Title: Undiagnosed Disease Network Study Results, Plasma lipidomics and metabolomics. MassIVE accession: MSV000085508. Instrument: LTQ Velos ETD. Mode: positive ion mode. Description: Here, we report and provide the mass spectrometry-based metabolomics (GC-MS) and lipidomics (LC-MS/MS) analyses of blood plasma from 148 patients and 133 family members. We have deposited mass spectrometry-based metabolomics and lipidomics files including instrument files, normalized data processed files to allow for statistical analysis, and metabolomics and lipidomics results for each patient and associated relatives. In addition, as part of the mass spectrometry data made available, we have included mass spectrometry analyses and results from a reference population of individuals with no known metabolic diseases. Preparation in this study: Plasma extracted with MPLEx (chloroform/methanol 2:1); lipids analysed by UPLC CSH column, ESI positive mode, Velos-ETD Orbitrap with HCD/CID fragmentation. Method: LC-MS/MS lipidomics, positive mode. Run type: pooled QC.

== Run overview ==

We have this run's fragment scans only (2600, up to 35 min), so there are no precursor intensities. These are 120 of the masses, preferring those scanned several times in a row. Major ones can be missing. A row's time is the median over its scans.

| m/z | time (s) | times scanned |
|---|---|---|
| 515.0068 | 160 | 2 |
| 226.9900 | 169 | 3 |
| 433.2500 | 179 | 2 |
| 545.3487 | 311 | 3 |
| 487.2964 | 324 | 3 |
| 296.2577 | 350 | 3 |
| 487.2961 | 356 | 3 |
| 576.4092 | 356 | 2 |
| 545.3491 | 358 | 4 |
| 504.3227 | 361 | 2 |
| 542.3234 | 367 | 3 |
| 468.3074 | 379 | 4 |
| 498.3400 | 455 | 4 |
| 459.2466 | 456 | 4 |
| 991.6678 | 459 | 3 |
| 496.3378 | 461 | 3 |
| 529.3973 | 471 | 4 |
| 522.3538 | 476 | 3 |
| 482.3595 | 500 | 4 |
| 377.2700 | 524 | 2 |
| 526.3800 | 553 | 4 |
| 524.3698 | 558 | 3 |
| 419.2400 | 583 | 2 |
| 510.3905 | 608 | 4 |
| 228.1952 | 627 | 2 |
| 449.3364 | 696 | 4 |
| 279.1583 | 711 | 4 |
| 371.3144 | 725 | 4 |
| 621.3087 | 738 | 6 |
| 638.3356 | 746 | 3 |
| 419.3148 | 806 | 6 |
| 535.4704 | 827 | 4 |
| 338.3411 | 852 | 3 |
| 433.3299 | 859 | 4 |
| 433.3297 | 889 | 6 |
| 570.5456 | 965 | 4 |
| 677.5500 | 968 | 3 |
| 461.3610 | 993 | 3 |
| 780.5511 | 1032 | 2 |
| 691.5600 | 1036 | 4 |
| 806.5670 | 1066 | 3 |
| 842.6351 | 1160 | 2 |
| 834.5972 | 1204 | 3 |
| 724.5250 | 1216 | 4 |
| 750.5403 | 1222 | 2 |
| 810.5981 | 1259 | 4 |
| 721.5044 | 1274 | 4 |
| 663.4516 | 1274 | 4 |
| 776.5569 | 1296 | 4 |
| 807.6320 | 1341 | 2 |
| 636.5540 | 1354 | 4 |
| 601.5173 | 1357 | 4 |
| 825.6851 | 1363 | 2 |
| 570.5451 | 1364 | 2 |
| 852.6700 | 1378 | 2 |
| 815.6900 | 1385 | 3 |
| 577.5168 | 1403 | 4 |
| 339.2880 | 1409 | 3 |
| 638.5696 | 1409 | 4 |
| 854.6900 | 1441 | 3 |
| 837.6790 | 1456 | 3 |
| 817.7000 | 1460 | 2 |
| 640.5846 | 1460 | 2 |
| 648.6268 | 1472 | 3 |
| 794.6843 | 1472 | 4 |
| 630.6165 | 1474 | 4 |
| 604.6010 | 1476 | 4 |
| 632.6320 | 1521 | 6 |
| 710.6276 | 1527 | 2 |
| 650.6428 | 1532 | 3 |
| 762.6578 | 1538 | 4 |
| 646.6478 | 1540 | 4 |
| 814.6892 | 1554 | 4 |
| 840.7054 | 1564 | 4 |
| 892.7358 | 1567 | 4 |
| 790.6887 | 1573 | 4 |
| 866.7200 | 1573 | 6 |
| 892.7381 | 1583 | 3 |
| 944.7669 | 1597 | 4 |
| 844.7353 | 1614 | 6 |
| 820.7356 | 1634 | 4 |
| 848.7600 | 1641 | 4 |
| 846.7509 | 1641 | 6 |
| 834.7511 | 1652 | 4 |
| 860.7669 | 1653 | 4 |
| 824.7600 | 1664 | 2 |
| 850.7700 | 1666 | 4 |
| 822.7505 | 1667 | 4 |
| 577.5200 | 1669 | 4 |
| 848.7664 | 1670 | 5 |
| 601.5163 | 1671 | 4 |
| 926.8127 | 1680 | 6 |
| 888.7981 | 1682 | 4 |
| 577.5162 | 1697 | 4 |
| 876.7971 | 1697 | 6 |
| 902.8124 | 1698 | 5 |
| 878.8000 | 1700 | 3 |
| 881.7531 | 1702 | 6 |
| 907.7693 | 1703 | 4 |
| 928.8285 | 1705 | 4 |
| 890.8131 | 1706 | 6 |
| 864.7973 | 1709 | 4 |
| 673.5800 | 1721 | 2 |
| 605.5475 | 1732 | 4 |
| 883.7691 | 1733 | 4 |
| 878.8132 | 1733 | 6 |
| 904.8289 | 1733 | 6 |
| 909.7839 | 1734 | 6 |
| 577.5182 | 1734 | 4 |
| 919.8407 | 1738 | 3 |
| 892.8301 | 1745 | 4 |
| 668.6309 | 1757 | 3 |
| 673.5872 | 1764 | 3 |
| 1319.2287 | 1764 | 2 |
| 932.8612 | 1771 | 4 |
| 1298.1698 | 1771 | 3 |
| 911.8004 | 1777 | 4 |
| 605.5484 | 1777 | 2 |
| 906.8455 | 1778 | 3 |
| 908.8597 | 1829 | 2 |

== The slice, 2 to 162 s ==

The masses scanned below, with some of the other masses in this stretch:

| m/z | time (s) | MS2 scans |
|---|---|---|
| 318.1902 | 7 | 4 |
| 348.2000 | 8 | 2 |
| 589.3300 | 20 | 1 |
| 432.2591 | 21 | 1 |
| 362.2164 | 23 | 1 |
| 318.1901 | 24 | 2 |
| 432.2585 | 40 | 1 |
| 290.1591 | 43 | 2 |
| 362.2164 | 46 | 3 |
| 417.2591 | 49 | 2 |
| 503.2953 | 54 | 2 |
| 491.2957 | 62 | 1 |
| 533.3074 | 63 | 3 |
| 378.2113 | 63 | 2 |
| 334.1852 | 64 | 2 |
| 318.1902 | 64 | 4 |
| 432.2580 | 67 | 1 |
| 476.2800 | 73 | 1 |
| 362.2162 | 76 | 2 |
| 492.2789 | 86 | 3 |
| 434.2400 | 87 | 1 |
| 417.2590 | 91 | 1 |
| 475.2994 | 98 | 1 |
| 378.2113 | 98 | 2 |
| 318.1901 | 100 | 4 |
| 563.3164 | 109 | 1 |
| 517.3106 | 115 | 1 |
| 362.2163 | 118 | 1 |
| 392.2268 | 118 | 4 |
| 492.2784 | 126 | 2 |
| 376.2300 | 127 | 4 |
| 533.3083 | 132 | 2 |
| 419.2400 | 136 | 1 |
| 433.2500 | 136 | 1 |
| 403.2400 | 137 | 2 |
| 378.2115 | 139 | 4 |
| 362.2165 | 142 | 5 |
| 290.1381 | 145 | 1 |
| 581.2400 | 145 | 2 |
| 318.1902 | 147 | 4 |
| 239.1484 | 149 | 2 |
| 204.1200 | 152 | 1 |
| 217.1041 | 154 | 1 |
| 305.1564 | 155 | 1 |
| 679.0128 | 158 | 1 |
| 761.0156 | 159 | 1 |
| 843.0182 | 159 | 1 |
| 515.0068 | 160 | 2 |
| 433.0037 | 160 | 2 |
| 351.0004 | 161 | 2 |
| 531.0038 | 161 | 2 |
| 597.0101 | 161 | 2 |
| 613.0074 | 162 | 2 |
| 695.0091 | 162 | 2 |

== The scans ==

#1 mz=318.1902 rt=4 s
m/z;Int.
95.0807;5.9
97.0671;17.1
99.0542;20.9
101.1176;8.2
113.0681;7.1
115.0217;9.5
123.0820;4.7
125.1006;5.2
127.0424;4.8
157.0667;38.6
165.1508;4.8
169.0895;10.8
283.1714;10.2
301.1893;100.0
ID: The ion is C15H28NO6+. This scan alone may not settle the call.

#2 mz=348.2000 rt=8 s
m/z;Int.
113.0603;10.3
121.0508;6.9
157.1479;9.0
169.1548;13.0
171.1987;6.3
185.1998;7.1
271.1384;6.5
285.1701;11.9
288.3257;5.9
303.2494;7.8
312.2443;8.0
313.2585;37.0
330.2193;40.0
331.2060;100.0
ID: Best ion formula, uncertain: C16H30NO7+. This scan alone may not settle the call. Much of the strong signal is not assigned to this ion.

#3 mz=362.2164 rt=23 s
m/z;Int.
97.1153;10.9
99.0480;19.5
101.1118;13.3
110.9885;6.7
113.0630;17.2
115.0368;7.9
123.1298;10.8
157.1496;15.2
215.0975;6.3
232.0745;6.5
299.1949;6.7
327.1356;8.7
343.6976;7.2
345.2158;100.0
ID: The ion is C17H32NO7+. This scan alone may not settle the call.

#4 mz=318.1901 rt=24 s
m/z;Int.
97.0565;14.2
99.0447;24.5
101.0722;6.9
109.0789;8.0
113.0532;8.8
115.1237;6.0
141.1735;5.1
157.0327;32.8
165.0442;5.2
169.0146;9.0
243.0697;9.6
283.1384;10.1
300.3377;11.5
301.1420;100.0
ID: The ion is C15H28NO6+. This scan alone may not settle the call. Much of the strong signal is not assigned to this ion.

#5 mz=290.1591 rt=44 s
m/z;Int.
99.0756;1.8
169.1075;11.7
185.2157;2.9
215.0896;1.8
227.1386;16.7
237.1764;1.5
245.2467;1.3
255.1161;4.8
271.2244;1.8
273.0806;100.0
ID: The ion is C13H24NO6+. This scan alone may not settle the call. Much of the strong signal is not assigned to this ion.

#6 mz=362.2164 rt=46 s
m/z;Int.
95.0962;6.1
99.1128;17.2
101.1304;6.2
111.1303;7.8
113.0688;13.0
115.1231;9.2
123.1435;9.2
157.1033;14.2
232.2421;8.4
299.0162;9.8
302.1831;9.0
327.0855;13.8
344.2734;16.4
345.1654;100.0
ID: The ion is C17H32NO7+. This scan alone may not settle the call. Much of the strong signal is not assigned to this ion.

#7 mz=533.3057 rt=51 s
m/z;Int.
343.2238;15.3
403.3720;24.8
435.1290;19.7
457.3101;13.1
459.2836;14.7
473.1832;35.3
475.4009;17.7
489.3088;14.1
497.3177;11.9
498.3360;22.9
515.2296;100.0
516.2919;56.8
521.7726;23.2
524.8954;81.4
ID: Best ion formula, uncertain: C28H46NaO8+. This scan alone may not settle the call. Much of the strong signal is not assigned to this ion.

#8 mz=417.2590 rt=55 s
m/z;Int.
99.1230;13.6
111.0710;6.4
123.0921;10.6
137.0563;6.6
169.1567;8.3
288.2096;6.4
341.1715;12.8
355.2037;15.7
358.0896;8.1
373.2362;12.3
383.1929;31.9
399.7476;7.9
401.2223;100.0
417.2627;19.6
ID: Best ion formula, uncertain: C23H38NaO5+. This scan alone may not settle the call. Much of the strong signal is not assigned to this ion.

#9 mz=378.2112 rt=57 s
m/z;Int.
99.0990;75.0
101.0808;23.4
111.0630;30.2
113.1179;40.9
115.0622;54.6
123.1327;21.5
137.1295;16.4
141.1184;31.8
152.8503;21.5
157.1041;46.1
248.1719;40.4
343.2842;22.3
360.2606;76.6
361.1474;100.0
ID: The ion is C17H32NO8+. This scan alone may not settle the call. Much of the strong signal is not assigned to this ion.

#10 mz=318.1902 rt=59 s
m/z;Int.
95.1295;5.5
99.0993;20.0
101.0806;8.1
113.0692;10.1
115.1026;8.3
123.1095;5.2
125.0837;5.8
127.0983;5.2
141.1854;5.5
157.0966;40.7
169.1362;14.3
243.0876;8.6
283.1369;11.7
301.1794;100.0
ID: The ion is C15H28NO6+. This scan alone may not settle the call. Much of the strong signal is not assigned to this ion.

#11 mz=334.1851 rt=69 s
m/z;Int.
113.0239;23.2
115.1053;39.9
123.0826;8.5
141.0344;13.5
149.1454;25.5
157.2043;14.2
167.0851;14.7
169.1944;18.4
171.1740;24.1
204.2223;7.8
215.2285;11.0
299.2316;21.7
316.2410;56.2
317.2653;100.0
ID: Fragments with one fitting formula: 171.1740 C11H23O+. No formula scored well. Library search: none.

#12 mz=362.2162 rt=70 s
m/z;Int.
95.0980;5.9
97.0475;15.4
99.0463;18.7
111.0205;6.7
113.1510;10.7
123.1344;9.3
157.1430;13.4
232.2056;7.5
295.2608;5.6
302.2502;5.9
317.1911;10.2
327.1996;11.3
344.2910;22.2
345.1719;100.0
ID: The ion is C17H32NO7+. This scan alone may not settle the call. Much of the strong signal is not assigned to this ion.

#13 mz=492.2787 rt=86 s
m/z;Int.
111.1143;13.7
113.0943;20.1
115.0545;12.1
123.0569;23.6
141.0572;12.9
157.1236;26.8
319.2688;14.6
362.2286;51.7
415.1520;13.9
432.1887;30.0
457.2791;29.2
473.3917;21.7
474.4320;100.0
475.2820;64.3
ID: The ion is C23H42NO10+. This scan alone may not settle the call.

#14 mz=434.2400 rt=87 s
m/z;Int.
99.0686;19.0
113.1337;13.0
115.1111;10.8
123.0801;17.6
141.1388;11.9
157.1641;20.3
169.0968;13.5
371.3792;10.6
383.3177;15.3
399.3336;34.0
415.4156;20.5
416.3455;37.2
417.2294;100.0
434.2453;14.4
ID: Fragments with one fitting formula: 169.0968 C8H13N2O2+, 141.1388 C8H17N2+, 123.0801 C8H11O+. No formula scored well. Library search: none.

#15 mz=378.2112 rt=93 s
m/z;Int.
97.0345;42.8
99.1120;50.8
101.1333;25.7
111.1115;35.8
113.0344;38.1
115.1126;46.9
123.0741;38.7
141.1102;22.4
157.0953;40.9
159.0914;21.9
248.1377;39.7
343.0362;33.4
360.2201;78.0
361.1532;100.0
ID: Best ion formula, uncertain: C17H32NO8+. This scan alone may not settle the call. Much of the strong signal is not assigned to this ion.

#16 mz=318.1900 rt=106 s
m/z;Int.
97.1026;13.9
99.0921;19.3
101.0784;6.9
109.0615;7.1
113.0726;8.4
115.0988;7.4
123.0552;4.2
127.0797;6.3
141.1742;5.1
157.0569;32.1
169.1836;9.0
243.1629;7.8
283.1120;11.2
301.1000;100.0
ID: The ion is C15H28NO6+. This scan alone may not settle the call. Much of the strong signal is not assigned to this ion.

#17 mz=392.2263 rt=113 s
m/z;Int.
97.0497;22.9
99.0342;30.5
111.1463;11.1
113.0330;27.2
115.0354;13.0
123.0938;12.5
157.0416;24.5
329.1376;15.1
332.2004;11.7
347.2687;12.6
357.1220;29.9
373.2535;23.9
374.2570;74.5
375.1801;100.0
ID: Best ion formula, uncertain: C19H30N5O4+. This scan alone may not settle the call. Much of the strong signal is not assigned to this ion.

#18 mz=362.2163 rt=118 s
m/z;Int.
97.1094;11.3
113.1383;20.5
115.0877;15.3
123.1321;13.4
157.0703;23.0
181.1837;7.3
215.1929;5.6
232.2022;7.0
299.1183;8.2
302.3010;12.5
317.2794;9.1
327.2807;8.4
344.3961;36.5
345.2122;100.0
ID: The ion is C17H32NO7+. This scan alone may not settle the call.

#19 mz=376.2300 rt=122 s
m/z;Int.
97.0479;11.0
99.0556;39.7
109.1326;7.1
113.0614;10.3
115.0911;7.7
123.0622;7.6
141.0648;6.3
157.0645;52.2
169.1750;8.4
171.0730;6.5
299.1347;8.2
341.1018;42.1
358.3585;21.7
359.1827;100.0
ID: Fragments with one fitting formula: 141.0648 C6H9N2O2+, 99.0556 C4H7N2O+. No formula scored well. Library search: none.

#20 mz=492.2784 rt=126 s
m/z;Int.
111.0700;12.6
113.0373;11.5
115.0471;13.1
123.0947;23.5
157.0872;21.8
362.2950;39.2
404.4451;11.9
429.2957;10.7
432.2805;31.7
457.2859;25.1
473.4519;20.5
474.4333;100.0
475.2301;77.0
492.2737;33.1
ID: The ion is C23H42NO10+. This scan alone may not settle the call. Much of the strong signal is not assigned to this ion.

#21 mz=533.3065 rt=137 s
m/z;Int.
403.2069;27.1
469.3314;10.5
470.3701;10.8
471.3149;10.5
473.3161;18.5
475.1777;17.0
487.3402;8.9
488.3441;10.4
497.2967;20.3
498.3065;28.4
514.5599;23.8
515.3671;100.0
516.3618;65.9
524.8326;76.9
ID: Best ion formula, uncertain: C30H45O8+. This scan alone may not settle the call. Much of the strong signal is not assigned to this ion.

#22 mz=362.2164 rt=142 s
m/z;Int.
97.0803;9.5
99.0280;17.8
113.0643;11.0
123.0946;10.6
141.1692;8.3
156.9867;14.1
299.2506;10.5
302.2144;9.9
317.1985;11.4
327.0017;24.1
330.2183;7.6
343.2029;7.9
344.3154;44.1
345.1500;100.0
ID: The ion is C17H32NO7+. This scan alone may not settle the call. Much of the strong signal is not assigned to this ion.

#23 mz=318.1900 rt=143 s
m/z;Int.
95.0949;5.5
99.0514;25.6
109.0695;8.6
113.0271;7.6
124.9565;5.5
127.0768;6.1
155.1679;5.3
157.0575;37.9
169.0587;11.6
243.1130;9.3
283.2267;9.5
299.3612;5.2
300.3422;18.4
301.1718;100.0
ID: The ion is C15H28NO6+. This scan alone may not settle the call. Much of the strong signal is not assigned to this ion.

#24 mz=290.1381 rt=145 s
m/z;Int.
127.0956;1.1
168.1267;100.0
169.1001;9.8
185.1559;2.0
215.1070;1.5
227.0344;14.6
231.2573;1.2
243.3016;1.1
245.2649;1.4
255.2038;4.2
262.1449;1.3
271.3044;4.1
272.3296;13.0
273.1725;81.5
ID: The ion is C16H20NO4+. This scan alone may not settle the call. Much of the strong signal is not assigned to this ion.

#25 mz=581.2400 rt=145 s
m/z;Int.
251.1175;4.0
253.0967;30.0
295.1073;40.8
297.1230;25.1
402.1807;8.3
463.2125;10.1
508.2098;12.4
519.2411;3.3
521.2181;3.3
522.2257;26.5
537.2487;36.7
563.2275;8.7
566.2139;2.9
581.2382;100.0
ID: Ion C33H33N4O6+, likely [M+H]+ of C33H32N4O6; structure open. (p = 0.75). Class: Tetrapyrroles and derivatives.
Peak assignments:
- m/z 251.1175 C16H15N2O+
- m/z 253.0967 C15H13N2O2+
- m/z 295.1073 C17H15N2O3+
- m/z 297.1230 C17H17N2O3+
- m/z 402.1807 C24H24N3O3+
- m/z 508.2098 C32H30NO5+ (CH3N3O lost)
- m/z 521.2181 C31H29N4O4+ (C2H4O2 lost)
- m/z 537.2487 C32H33N4O4+ (CO2 lost)
- m/z 563.2275 C33H31N4O5+ (H2O lost)
- m/z 581.2382 precursor

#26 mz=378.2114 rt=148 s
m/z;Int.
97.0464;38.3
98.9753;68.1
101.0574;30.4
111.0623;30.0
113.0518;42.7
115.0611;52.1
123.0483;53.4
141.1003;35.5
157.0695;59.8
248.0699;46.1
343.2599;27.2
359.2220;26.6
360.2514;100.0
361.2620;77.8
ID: No formula scored well. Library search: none.

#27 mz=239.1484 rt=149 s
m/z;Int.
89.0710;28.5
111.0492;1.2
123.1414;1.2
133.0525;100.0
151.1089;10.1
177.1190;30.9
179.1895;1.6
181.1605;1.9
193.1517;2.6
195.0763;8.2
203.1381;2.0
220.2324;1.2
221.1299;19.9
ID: The ion is C10H23O6+. This scan alone may not settle the call. Much of the strong signal is not assigned to this ion.

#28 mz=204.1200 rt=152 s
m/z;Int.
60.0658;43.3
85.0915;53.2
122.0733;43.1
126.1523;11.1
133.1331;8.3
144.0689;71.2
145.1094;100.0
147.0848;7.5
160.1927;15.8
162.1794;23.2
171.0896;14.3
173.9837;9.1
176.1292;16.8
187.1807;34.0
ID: No formula scored well. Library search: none.

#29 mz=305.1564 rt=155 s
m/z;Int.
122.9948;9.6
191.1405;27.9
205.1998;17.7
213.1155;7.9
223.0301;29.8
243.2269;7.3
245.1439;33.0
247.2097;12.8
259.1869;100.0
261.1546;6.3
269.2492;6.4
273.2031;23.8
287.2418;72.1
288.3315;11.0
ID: The ion is C12H26NaO7+. Another ion of the same compound would help confirm this.

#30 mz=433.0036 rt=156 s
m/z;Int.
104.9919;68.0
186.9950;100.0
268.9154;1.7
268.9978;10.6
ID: Reads as salt cluster ion (C10H15O10Na6+). (p = 0.87)

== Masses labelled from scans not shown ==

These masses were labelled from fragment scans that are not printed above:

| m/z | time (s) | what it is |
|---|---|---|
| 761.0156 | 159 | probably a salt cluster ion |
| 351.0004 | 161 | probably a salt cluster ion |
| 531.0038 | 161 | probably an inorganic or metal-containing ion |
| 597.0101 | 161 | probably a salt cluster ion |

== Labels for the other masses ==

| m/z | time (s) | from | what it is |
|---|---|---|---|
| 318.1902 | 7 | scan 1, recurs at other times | probably C15H28NO6+ (perhaps background, or a peak's tail) |
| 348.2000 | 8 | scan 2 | tentatively C16H30NO7+ (the spectrum may be mixed) |
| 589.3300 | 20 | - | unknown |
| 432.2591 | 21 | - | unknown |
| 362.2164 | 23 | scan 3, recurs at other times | probably C17H32NO7+ (perhaps background, or a peak's tail) |
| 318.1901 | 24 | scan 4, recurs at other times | probably C15H28NO6+ (the spectrum may be mixed) (perhaps background, or a peak's tail) |
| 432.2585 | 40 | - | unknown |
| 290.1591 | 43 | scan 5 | probably C13H24NO6+ (the spectrum may be mixed) |
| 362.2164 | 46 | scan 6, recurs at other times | probably C17H32NO7+ (the spectrum may be mixed) (perhaps background, or a peak's tail) |
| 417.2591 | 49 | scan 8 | tentatively C23H38NaO5+ (the spectrum may be mixed) |
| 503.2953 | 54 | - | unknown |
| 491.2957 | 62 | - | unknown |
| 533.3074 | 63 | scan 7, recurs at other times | tentatively C28H46NaO8+ (the spectrum may be mixed) (perhaps background, or a peak's tail) |
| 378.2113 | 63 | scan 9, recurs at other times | probably C17H32NO8+ (the spectrum may be mixed) (perhaps background, or a peak's tail) |
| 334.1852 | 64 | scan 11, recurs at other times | unknown (perhaps background, or a peak's tail) |
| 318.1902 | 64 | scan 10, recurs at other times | probably C15H28NO6+ (the spectrum may be mixed) (perhaps background, or a peak's tail) |
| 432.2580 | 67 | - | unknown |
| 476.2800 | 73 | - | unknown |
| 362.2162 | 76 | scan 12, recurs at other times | probably C17H32NO7+ (the spectrum may be mixed) (perhaps background, or a peak's tail) |
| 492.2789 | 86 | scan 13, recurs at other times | probably C23H42NO10+ (perhaps background, or a peak's tail) |
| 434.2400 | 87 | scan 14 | unknown |
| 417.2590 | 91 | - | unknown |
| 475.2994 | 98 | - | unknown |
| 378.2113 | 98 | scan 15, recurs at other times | tentatively C17H32NO8+ (the spectrum may be mixed) (perhaps background, or a peak's tail) |
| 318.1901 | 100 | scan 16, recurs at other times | probably C15H28NO6+ (the spectrum may be mixed) (perhaps background, or a peak's tail) |
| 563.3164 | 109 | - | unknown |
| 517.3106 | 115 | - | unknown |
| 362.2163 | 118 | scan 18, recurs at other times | probably C17H32NO7+ (perhaps background, or a peak's tail) |
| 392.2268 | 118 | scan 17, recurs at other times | tentatively C19H30N5O4+ (the spectrum may be mixed) (perhaps background, or a peak's tail) |
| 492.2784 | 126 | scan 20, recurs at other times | probably C23H42NO10+ (the spectrum may be mixed) (perhaps background, or a peak's tail) |
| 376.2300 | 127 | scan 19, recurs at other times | unknown (perhaps background, or a peak's tail) |
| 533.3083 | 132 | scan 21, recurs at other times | tentatively C30H45O8+ (the spectrum may be mixed) (perhaps background, or a peak's tail) |
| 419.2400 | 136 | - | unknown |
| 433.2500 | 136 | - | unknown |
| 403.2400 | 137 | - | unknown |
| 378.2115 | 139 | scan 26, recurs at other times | unknown (perhaps background, or a peak's tail) |
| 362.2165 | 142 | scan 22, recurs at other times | probably C17H32NO7+ (the spectrum may be mixed) (perhaps background, or a peak's tail) |
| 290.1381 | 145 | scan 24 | probably C16H20NO4+ (the spectrum may be mixed) |
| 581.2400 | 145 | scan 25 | probably C33H32N4O6 [M+H]+ |
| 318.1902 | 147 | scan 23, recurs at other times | probably C15H28NO6+ (the spectrum may be mixed) (perhaps background, or a peak's tail) |
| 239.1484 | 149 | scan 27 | probably C10H23O6+ (the spectrum may be mixed) |
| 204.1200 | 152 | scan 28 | unknown |
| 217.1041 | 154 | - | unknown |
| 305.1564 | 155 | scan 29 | probably C12H26NaO7+ |
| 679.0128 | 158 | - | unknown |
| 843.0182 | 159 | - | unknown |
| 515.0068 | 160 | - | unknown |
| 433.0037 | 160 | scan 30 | probably a salt cluster ion |
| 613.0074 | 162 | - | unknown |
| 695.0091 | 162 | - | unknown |